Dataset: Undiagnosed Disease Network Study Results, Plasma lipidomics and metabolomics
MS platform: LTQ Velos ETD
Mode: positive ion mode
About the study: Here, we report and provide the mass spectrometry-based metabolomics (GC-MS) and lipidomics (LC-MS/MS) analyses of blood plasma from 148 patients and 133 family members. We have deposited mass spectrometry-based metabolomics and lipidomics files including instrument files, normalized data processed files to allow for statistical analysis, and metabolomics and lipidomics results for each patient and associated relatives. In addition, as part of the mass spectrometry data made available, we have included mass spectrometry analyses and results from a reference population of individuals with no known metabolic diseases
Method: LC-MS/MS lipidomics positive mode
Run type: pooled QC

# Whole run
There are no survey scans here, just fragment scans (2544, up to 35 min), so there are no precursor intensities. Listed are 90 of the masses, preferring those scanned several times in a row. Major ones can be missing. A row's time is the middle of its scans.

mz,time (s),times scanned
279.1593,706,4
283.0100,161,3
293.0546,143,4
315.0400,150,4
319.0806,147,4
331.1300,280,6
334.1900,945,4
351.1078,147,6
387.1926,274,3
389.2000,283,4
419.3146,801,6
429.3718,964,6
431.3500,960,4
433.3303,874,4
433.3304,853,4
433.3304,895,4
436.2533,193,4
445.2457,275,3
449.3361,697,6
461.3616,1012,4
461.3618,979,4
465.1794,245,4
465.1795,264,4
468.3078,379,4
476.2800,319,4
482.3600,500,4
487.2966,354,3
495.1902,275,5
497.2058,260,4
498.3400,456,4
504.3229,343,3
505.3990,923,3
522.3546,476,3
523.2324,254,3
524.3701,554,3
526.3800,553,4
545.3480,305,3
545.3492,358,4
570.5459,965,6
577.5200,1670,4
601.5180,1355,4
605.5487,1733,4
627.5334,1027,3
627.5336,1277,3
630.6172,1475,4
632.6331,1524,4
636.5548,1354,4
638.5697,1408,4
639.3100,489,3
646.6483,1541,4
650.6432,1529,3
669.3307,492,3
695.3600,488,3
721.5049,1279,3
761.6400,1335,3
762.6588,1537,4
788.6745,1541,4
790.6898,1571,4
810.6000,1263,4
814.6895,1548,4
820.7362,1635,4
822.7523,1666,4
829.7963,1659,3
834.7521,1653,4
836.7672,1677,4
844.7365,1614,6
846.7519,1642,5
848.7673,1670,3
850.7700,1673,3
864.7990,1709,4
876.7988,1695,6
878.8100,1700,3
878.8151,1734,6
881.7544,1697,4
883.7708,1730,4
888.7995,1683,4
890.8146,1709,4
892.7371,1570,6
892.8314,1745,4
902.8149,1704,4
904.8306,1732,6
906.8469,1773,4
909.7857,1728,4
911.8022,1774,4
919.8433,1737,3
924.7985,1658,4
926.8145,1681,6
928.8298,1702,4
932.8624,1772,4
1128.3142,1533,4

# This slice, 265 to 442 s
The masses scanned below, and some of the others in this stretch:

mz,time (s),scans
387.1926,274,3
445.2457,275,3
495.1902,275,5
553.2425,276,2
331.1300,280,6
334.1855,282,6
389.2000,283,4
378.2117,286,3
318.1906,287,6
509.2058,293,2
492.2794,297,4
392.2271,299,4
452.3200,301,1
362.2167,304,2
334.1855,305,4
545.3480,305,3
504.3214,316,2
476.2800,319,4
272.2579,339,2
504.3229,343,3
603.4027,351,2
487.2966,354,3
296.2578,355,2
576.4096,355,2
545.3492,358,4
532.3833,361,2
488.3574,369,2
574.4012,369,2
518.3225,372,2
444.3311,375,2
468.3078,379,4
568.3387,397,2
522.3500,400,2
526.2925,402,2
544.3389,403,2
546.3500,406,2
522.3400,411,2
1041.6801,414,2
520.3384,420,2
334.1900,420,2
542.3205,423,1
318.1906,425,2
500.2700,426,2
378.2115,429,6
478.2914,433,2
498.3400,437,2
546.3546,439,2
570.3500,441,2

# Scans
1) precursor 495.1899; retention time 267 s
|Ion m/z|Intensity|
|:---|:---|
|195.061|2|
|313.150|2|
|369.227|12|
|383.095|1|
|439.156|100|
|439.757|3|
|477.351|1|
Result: No confident formula. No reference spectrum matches.

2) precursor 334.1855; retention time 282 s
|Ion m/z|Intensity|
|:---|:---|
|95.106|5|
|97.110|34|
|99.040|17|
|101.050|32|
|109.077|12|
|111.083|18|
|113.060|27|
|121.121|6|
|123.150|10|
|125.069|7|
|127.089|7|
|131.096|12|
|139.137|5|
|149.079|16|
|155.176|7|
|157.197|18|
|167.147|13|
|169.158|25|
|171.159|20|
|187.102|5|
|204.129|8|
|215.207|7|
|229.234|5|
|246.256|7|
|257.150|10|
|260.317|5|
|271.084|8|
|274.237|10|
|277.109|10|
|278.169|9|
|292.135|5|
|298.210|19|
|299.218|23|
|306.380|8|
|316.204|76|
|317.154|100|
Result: The ion is C15H28NO7+. A better scan would help confirm this. Some main peaks are unassigned, so the spectrum may be mixed.

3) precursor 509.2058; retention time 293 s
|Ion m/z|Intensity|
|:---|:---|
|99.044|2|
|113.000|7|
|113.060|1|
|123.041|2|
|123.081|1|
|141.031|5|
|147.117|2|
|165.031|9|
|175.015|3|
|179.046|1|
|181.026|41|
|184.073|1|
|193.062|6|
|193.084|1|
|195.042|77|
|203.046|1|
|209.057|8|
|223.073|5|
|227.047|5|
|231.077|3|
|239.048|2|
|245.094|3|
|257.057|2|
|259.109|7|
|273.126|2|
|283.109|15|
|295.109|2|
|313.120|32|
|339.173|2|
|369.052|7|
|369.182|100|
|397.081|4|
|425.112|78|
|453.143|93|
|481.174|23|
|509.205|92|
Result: Mass differences fit C2H4 to 481.174, C4H8 to 453.143. Candidate ion formulas, none certain: C22H39O9P2+, score 0.51. If right, neutral C22H38O9P2, [M+H]+. Under C22H39O9P2+: fragments: 481.174 C20H35O9P2+, 453.143 C18H31O9P2+, 425.112 C16H27O9P2+, 397.081 C14H23O9P2+, 369.182 C19H30O5P+, 313.120 C15H22O5P+, 283.109 C14H20O4P+, 259.109 C12H20O4P+, 227.047 C10H12O4P+, 223.073 C8H16O5P+, 209.057 C7H14O5P+, 195.042 C6H12O5P+, 193.062 C7H14O4P+, 181.026 C5H10O5P+, 165.031 C5H10O4P+, 141.031 C3H10O4P+, 113.000 CH6O4P+. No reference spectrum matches.

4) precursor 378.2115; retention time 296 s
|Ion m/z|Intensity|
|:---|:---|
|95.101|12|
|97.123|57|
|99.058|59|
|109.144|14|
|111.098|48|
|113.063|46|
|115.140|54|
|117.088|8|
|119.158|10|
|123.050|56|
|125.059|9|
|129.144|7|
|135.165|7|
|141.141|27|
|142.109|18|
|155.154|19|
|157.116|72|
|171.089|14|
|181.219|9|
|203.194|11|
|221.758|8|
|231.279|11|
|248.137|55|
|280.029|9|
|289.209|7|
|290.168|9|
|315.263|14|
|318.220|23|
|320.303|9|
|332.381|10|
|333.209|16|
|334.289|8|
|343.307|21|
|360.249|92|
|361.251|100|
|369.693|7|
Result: Tentative composition C17H32NO8+. A better scan would help confirm this. Some main peaks are unassigned, so the spectrum may be mixed.

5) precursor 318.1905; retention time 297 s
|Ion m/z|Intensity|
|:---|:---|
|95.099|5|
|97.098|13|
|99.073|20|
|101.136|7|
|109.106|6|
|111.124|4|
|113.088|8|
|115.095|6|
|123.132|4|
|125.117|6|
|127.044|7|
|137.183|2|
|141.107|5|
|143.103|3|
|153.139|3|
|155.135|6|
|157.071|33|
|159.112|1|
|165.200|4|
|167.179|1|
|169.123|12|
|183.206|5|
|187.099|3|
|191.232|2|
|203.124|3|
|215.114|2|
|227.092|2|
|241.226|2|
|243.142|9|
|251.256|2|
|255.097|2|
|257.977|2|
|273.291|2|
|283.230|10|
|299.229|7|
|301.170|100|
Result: The ion is C15H28NO6+. A better scan would help confirm this. Some main peaks are unassigned, so the spectrum may be mixed.

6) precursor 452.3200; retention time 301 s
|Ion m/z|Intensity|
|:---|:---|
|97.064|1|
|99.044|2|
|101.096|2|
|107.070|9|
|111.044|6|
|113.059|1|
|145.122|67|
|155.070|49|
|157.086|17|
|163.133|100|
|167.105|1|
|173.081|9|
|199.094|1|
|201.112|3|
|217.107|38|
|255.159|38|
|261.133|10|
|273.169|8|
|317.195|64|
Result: [M+NH4]+ of C22H42O8, probably Bis[2-(2-butoxyethoxy)ethyl] hexandioate, CCCCOCCOCCOC(=O)CCCCC(=O)OCCOCCOCCCC.
Annotated peaks: 217.107: C10H17O5+; 173.081: C8H13O4+; 163.133: C8H19O3+ (piece *OCCOCCOCCCC); 157.086: C8H13O3+; 155.070: C8H11O3+; 145.122: C8H17O2+ (piece *CCOCCOCCCC); 111.044: C6H7O2+; 107.070: C4H11O3+
Candidates for C22H42O8 [M+NH4]+, with the chance of each: Bis[2-(2-butoxyethoxy)ethyl] hexandioate, CCCCOCCOCCOC(=O)CCCCC(=O)OCCOCCOCCCC 72%; bis[2-[2-(2-methylpropoxy)ethoxy]ethyl] hexanedioate, CC(C)COCCOCCOC(=O)CCCCC(=O)OCCOCCOCC(C)C 7%; bis[2-(2-butoxyethoxy)ethyl] 3-methylpentanedioate, CCCCOCCOCCOC(=O)CC(C)CC(=O)OCCOCCOCCCC 3%; other 18%

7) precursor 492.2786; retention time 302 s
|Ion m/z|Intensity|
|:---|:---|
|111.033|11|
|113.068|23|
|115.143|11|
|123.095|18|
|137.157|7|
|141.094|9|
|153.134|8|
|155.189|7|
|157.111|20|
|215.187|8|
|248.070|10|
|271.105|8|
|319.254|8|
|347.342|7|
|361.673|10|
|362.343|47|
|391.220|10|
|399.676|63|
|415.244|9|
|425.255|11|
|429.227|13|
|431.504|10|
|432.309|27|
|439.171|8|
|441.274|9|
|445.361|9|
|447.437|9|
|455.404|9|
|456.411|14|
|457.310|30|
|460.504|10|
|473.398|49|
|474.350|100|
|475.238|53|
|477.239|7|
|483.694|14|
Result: The ion is C23H42NO10+. A better scan would help confirm this. Some main peaks are unassigned, so the spectrum may be mixed.

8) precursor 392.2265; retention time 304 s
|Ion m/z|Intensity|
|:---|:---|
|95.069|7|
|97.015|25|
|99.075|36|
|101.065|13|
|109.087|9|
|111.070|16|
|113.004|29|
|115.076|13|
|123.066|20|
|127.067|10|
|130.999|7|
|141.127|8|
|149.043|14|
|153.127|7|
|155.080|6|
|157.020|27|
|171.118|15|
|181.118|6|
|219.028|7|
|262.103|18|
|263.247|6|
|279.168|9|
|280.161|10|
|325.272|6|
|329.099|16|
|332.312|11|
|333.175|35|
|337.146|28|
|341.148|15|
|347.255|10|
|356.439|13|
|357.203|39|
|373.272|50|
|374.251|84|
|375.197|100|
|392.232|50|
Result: Tentative composition C18H34NO8+. A better scan would help confirm this.

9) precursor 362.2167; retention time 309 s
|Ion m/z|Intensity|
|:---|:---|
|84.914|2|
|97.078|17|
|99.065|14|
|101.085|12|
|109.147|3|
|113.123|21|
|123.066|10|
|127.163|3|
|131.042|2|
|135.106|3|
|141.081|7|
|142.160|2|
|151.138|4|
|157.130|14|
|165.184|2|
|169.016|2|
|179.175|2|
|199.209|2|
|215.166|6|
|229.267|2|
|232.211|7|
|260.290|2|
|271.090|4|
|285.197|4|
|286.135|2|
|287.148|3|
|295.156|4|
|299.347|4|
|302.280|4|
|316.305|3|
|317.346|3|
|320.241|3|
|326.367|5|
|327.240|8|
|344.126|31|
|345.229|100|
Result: The ion is C17H32NO7+. A better scan would help confirm this. Some main peaks are unassigned, so the spectrum may be mixed.

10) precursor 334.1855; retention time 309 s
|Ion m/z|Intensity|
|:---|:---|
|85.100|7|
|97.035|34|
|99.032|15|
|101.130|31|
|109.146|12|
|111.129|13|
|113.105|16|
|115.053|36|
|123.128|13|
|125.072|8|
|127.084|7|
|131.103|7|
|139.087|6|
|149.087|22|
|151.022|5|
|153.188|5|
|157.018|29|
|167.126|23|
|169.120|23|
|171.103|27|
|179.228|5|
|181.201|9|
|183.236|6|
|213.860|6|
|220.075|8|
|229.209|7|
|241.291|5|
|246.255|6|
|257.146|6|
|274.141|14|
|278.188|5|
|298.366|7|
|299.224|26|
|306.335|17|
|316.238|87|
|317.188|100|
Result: The ion is C15H28NO7+. A better scan would help confirm this. Some main peaks are unassigned, so the spectrum may be mixed.

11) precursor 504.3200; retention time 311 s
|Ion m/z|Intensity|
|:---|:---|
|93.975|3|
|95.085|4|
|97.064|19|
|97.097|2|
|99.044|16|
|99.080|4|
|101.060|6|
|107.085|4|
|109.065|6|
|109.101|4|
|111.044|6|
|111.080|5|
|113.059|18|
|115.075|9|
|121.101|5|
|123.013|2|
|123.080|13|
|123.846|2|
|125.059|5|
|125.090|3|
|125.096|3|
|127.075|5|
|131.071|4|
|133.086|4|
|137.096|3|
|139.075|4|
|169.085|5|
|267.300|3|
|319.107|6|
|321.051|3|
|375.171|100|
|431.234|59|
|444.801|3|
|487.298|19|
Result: [M+NH4]+ of C29H43O4P; best candidate, uncertain: CC(C)(C)c1cc2c(c(C(C)(C)C)c1)OP(=O)(O)Oc1c(cc(C(C)(C)C)cc1C(C)(C)C)C2. A better scan would help confirm this.
Annotated peaks: 487.298: C29H44O4P+ (NH3 lost); 431.234: C25H36O4P+ (C4H11N lost); 375.171: C21H28O4P+; 123.080: C8H11O+; 121.101: C9H13+; 111.080: C7H11O+; 109.065: C7H9O+; 99.080: C6H11O+; 97.064: C6H9O+
Candidates for C29H43O4P [M+NH4]+, with the chance of each: CC(C)(C)c1cc2c(c(C(C)(C)C)c1)OP(=O)(O)Oc1c(cc(C(C)(C)C)cc1C(C)(C)C)C2 56%; other 44%

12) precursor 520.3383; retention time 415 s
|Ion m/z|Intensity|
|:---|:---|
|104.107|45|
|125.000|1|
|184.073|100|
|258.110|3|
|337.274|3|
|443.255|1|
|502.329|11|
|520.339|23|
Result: Level 3: LPC 18:2 | C26H50NO7P | [M+H]+.
Annotated peaks: 520.339: precursor; 502.329: C26H49NO6P+ (H2O lost); 184.073: C5H15NO4P+; 104.107: C5H14NO+

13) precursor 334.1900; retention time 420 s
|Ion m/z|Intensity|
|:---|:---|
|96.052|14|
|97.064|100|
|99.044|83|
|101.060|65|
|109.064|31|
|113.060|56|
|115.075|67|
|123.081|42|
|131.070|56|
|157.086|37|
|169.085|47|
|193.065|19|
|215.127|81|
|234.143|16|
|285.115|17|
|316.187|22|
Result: By mass alone: 157.086 C8H13O3+, 131.070 C6H11O3+, 123.081 C8H11O+, 115.075 C6H11O2+, 113.060 C6H9O2+, 101.060 C5H9O2+. No confident formula. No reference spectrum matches.

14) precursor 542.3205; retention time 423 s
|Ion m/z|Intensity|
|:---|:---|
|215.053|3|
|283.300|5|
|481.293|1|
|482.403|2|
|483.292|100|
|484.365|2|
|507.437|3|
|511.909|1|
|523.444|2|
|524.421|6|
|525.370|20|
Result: Elutes with scan 12, and the two masses fit one molecule, C26H50NO7P, as [M+H]+ there and [M+Na]+ here. The ion is then C26H50NNaO7P+.

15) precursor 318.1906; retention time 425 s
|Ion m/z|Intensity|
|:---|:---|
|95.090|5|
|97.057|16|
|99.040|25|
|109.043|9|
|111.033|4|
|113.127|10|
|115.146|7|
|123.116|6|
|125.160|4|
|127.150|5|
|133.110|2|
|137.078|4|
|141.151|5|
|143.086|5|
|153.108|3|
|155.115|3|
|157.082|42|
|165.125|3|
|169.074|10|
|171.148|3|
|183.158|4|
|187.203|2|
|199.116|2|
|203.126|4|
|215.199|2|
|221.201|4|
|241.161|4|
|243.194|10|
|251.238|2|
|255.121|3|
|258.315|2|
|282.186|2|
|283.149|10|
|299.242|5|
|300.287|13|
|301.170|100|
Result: The ion is C15H28NO6+. A better scan would help confirm this. Some main peaks are unassigned, so the spectrum may be mixed.

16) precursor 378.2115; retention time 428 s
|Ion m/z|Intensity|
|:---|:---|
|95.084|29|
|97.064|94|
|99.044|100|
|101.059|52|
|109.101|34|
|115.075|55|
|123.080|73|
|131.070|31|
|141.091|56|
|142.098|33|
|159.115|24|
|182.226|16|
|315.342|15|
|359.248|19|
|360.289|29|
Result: Tentative composition C17H32NO8+. A better scan would help confirm this.
Annotated peaks: 141.091: C8H13O2+; 131.070: C6H11O3+; 123.080: C8H11O+; 115.075: C6H11O2+; 109.101: C8H13+; 101.059: C5H9O2+; 99.044: C5H7O2+; 97.064: C6H9O+; 95.084: C7H11+

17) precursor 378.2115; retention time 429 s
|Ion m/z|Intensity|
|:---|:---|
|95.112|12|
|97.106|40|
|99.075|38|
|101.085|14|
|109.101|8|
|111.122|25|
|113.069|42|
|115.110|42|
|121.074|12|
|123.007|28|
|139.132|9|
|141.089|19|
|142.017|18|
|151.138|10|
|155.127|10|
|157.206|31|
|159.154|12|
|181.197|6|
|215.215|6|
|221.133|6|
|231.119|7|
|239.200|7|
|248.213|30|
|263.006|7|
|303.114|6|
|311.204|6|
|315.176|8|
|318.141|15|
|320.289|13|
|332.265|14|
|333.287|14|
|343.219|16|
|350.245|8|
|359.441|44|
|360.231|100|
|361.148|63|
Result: Tentative composition C17H32NO8+. A better scan would help confirm this. Some main peaks are unassigned, so the spectrum may be mixed.

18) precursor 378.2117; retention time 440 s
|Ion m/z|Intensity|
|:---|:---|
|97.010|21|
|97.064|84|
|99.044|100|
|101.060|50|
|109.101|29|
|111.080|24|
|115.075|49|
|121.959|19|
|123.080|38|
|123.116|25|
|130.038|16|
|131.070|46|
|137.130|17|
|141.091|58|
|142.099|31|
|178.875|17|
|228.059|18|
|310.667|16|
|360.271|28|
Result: Tentative composition C17H32NO8+. The call may need more than this one scan.
Annotated peaks: 141.091: C8H13O2+; 131.070: C6H11O3+; 123.116: C9H15+; 123.080: C8H11O+; 115.075: C6H11O2+; 111.080: C7H11O+; 109.101: C8H13+; 101.060: C5H9O2+; 99.044: C5H7O2+; 97.064: C6H9O+

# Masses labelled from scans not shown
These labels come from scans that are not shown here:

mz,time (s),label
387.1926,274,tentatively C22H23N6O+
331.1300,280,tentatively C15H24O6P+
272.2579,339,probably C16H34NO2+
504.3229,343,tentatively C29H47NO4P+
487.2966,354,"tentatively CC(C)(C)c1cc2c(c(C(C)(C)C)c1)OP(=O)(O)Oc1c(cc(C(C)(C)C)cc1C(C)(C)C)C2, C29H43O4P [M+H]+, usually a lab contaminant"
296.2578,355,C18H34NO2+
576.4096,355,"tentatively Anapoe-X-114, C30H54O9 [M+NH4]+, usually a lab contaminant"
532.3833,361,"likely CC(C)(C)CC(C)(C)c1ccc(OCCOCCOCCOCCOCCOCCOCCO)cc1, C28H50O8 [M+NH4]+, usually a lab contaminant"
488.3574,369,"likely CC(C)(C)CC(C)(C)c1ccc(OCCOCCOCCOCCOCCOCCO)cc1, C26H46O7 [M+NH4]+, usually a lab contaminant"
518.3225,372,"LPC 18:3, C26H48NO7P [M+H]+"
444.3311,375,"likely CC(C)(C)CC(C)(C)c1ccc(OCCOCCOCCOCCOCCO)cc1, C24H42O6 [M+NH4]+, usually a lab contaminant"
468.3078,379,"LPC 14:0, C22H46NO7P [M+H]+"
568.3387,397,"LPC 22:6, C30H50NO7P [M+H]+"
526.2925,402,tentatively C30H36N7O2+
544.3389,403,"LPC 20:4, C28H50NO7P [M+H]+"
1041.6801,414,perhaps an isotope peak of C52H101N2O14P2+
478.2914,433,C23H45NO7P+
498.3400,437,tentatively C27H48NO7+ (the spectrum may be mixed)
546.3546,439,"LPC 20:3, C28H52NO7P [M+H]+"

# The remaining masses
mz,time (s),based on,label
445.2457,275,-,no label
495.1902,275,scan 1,no label
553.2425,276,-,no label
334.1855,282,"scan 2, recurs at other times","probably C15H28NO7+ (the spectrum may be mixed) (perhaps background, or a peak's tail)"
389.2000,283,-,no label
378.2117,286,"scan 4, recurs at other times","tentatively C17H32NO8+ (the spectrum may be mixed) (perhaps background, or a peak's tail)"
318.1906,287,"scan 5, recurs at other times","probably C15H28NO6+ (the spectrum may be mixed) (perhaps background, or a peak's tail)"
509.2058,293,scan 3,no label
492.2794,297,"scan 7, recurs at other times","probably C23H42NO10+ (the spectrum may be mixed) (perhaps background, or a peak's tail)"
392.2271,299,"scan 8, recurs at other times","tentatively C18H34NO8+ (perhaps background, or a peak's tail)"
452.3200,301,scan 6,"likely Bis[2-(2-butoxyethoxy)ethyl] hexandioate, C22H42O8 [M+NH4]+, usually a lab contaminant"
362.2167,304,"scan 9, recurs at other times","probably C17H32NO7+ (the spectrum may be mixed) (perhaps background, or a peak's tail)"
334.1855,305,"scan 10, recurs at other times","probably C15H28NO7+ (the spectrum may be mixed) (perhaps background, or a peak's tail)"
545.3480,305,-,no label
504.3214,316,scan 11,"tentatively CC(C)(C)c1cc2c(c(C(C)(C)C)c1)OP(=O)(O)Oc1c(cc(C(C)(C)C)cc1C(C)(C)C)C2, C29H43O4P [M+NH4]+, usually a lab contaminant"
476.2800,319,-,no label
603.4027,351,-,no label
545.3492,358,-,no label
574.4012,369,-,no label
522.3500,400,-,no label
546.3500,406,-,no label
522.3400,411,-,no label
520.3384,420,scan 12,"LPC 18:2, C26H50NO7P [M+H]+"
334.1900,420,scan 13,no label
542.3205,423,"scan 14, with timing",probably [M+Na]+ of the molecule that gives 520.3384 (LPC 18:2)
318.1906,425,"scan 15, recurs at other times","probably C15H28NO6+ (the spectrum may be mixed) (perhaps background, or a peak's tail)"
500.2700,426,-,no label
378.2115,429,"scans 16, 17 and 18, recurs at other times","tentatively C17H32NO8+ (perhaps background, or a peak's tail)"
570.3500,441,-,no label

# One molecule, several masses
- At 420 s, 2 masses probably come from one molecule, LPC 18:2 (C26H50NO7P): 520.3384 [M+H]+ and 542.3205 [M+Na]+.